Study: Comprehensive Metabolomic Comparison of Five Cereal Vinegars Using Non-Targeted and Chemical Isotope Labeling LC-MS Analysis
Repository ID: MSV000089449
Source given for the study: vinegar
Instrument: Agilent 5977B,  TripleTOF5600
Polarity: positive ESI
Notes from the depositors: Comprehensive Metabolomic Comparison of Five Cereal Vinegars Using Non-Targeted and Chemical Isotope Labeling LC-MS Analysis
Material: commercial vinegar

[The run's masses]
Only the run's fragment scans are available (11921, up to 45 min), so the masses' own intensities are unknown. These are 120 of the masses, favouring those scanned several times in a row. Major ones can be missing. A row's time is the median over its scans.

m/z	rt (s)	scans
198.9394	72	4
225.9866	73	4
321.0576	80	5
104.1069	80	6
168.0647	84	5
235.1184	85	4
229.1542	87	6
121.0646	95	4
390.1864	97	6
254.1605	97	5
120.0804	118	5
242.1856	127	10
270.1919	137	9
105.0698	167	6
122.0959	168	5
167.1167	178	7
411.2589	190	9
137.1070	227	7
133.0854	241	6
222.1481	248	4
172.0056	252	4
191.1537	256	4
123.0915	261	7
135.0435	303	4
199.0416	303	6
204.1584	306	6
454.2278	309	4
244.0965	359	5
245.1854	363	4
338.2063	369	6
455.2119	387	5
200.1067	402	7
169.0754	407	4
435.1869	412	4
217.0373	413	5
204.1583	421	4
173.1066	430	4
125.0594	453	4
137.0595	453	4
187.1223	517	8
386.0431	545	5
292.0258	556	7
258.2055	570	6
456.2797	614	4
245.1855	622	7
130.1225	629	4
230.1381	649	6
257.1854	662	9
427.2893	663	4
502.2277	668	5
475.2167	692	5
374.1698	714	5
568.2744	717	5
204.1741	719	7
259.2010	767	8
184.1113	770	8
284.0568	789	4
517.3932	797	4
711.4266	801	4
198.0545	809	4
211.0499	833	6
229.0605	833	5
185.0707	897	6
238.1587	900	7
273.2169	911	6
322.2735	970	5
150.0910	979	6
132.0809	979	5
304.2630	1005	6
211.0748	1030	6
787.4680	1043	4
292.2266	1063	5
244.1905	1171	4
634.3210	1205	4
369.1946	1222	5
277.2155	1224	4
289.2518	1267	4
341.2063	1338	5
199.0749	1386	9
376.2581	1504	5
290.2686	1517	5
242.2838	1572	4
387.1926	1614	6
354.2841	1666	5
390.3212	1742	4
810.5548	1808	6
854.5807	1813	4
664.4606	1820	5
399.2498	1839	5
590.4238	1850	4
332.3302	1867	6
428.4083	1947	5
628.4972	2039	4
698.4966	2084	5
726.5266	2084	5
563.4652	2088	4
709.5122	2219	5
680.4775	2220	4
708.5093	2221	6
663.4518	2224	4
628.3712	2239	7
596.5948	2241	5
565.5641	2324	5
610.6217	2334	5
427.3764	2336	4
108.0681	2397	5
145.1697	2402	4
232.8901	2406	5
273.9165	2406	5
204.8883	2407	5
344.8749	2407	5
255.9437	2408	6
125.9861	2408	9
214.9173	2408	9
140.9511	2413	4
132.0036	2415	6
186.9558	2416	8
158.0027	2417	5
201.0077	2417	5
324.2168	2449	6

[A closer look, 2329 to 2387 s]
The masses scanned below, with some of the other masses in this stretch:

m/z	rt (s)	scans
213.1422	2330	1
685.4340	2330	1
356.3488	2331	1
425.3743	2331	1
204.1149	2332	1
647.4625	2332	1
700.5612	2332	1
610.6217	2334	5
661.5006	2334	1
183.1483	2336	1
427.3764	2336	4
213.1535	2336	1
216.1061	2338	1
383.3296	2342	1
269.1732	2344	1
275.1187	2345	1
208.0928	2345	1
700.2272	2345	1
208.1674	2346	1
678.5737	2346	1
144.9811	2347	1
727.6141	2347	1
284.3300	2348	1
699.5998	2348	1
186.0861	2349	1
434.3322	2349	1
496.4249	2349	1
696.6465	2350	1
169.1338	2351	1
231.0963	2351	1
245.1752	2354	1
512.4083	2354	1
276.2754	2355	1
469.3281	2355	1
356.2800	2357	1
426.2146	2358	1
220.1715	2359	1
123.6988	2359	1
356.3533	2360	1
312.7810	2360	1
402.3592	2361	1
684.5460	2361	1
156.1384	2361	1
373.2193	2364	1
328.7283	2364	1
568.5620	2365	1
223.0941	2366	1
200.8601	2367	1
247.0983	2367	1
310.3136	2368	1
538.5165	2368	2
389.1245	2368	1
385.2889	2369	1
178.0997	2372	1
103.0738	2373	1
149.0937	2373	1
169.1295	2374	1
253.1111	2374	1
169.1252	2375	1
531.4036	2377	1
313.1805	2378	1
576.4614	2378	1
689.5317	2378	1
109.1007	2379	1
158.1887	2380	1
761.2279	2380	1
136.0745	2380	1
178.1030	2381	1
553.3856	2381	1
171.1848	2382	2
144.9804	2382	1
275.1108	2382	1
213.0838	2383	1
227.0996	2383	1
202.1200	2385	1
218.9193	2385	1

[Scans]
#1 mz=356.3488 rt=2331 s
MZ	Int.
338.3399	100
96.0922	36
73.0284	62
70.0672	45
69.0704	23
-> Precursor loses H2O to 338.3399. By mass alone: 73.0284 C3H5O2+, 69.0704 C5H9+. No formula scored well. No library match.

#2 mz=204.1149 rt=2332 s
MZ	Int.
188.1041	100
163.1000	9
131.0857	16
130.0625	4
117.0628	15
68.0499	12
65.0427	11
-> By mass alone: 131.0857 C10H11+, 68.0499 C4H6N+. No formula scored well. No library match.

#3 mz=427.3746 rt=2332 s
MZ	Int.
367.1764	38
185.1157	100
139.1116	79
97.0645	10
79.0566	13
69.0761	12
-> Tentative composition C26H51O4+. A better scan would help confirm this.

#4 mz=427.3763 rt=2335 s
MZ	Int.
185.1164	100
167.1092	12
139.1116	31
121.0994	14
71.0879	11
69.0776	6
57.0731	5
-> Ion C26H51O4+, likely [M+H]+ of C26H50O4; structure open. A better scan would help confirm this.
Peak formulas, by exact mass: 185.1164 = C10H17O3+; 139.1116 = C9H15O+

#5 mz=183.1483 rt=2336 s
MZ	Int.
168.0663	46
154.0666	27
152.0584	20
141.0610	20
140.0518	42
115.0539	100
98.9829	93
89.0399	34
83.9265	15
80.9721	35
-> No formula scored well. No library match.

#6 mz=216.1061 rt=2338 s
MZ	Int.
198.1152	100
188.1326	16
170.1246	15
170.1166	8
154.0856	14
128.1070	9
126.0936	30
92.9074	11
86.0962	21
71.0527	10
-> By mass alone: 86.0962 C5H12N+. Commonly read as 86.0962 (leucine or isoleucine immonium), though other structures fit. No formula scored well. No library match.

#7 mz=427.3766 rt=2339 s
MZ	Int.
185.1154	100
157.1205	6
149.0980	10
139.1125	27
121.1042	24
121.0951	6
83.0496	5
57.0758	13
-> Ion formula C26H51O4+; adduct and structure open. A better scan would help confirm this.

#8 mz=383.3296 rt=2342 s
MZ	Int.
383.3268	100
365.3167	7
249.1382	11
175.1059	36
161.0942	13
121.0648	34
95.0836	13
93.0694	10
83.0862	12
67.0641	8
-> By mass alone: 93.0694 C7H9+, 83.0862 C6H11+. No formula scored well. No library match.

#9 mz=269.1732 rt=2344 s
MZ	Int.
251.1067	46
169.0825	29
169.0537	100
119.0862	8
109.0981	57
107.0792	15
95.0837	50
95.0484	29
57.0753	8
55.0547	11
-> Tentative composition C15H25O4+. The call may need more than this one scan. Much of the strong signal is not assigned to this ion.

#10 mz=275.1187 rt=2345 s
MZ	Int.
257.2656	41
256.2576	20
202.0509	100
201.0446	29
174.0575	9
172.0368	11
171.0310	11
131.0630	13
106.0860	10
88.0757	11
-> By mass alone: 106.0860 C4H12NO2+, 88.0757 C4H10NO+. No formula scored well. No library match.

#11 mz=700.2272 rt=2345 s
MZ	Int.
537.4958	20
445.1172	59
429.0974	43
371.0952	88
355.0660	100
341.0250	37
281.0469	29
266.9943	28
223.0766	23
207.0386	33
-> Likely siloxane background ion. A better scan would help confirm this.

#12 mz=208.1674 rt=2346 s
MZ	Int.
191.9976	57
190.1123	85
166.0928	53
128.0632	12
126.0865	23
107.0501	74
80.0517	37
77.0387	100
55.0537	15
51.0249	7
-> By mass alone: 55.0537 C4H7+. No formula scored well. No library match.

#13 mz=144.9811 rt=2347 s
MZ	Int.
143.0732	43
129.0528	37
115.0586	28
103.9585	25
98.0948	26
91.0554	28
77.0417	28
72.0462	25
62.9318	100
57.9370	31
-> Tentative composition C2H7ClO3P+. Much of the strong signal is not assigned to this ion.

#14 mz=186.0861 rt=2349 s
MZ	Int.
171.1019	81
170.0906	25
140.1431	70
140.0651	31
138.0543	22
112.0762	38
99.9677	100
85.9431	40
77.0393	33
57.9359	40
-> By mass alone: 112.0762 C6H10NO+. No formula scored well. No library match.

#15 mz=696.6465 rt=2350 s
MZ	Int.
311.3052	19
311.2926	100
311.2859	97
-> Ion formula C43H86NO5+; adduct and structure open.

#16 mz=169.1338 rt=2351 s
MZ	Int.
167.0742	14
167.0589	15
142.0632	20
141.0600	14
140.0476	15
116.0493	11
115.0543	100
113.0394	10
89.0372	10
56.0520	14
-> No formula scored well. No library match.

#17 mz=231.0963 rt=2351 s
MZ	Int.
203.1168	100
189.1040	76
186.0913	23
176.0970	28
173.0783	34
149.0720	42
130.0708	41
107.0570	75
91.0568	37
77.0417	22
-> No formula scored well. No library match.

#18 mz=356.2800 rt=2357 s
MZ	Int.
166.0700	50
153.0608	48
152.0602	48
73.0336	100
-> Tentative composition C20H38NO4+. A better scan would help confirm this.

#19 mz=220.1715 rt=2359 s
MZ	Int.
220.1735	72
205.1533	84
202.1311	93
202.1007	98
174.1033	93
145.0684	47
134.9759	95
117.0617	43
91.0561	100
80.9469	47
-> No formula scored well. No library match.

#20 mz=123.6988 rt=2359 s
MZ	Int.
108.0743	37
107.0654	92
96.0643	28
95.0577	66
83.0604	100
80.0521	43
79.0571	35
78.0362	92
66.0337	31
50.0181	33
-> No formula scored well. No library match.

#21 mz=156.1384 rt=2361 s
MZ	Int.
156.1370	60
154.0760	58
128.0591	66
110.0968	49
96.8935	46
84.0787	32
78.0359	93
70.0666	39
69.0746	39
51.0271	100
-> Precursor loses C2H6O to 110.0968. By mass alone: 110.0968 C7H12N+. No formula scored well. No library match.

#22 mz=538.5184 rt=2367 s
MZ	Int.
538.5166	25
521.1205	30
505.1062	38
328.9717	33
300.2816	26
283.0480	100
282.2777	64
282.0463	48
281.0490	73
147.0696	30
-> Tentative composition C34H68NO3+. Much of the strong signal is not assigned to this ion.

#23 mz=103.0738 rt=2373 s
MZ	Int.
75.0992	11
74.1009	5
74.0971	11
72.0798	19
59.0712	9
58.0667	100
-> No formula scored well. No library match.

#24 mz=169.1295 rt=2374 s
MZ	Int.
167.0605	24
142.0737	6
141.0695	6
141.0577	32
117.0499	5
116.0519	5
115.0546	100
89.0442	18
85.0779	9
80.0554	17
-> No formula scored well. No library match.

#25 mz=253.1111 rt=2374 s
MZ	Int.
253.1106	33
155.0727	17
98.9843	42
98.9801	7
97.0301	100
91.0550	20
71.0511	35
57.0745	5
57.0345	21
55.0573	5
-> By mass alone: 91.0550 C7H7+, 57.0345 C3H5O+. Commonly read as 91.0550 (benzyl or tropylium), though other structures fit. No formula scored well. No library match.

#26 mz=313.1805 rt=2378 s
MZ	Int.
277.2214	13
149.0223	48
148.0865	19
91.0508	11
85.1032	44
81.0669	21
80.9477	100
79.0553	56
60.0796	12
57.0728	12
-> By mass alone: 148.0865 C8H10N3+, 79.0553 C6H7+. No formula scored well. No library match.

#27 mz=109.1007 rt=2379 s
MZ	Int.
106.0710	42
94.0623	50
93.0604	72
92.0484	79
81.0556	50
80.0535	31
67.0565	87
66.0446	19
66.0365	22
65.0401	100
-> Tentative composition C8H13+. The call may need more than this one scan. Much of the strong signal is not assigned to this ion.

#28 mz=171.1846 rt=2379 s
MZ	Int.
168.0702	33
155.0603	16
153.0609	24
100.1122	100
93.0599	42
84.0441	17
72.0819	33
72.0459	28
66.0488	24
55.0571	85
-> Ion formula C10H23N2+; adduct and structure open. A better scan would help confirm this. Much of the strong signal is not assigned to this ion.

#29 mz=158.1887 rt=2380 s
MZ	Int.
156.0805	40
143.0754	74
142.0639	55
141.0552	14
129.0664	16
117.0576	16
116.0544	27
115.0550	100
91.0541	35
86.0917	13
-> No formula scored well. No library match.

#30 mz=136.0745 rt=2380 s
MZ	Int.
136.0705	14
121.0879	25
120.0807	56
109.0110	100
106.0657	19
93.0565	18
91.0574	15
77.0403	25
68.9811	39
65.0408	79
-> Tentative composition C8H10NO+. The call may need more than this one scan.

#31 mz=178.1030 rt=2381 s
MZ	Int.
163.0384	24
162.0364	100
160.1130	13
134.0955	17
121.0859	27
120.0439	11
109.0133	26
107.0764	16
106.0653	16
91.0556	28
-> No formula scored well. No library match.

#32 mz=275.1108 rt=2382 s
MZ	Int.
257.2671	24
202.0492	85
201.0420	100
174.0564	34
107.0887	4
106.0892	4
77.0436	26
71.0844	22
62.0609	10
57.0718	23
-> By mass alone: 71.0844 C5H11+, 62.0609 C2H8NO+. No formula scored well. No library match.

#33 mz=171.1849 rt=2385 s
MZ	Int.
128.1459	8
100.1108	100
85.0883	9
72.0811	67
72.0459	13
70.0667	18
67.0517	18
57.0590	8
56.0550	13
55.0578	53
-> Ion formula C10H23N2+; adduct and structure open. A better scan would help confirm this.

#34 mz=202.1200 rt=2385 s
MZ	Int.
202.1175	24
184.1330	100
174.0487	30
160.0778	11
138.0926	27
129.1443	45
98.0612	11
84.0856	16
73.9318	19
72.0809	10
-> By mass alone: 138.0926 C8H12NO+, 98.0612 C5H8NO+, 72.0809 C4H10N+. No formula scored well. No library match.

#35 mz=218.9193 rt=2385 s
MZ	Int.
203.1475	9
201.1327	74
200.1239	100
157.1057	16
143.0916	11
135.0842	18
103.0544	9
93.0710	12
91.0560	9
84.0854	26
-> No formula scored well. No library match.

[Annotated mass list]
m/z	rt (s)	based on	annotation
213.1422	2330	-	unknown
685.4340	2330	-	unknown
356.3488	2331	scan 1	unknown
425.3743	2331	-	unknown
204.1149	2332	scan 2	unknown
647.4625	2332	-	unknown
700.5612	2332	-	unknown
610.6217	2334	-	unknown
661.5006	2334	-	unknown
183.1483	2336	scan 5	unknown
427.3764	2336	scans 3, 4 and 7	probably C26H50O4 [M+H]+
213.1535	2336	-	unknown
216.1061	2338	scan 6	unknown
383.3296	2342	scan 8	unknown
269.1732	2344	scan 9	tentatively C15H25O4+ (the spectrum may be mixed)
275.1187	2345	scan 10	unknown
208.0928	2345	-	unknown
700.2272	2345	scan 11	probably a siloxane background ion
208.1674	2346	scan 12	unknown
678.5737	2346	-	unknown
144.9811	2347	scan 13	tentatively C2H7ClO3P+ (the spectrum may be mixed)
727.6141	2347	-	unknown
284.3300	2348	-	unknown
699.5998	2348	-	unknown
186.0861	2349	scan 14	unknown
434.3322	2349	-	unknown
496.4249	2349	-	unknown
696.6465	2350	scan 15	probably C43H86NO5+
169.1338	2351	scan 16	unknown
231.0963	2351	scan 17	unknown
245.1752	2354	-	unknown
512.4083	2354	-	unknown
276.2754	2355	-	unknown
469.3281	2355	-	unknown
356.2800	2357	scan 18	tentatively C20H38NO4+
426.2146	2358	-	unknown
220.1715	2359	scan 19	unknown
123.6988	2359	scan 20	unknown
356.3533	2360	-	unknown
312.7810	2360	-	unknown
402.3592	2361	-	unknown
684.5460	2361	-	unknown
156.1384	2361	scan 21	unknown
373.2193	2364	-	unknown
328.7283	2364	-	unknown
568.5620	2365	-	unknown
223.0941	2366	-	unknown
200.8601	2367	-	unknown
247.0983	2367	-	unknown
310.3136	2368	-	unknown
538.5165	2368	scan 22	tentatively C34H68NO3+ (the spectrum may be mixed)
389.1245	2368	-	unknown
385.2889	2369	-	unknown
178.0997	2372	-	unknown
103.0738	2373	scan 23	unknown
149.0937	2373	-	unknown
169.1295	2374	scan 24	unknown
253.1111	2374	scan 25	unknown
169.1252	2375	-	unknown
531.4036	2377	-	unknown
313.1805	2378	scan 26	unknown
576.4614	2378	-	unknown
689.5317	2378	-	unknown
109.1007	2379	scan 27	tentatively C8H13+ (the spectrum may be mixed)
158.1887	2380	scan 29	unknown
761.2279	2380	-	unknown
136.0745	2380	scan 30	tentatively C8H10NO+
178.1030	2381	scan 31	unknown
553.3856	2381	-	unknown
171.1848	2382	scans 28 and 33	probably C10H23N2+ (the spectrum may be mixed)
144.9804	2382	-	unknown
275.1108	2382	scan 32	unknown
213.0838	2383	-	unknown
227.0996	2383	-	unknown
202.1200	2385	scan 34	unknown
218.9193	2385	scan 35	unknown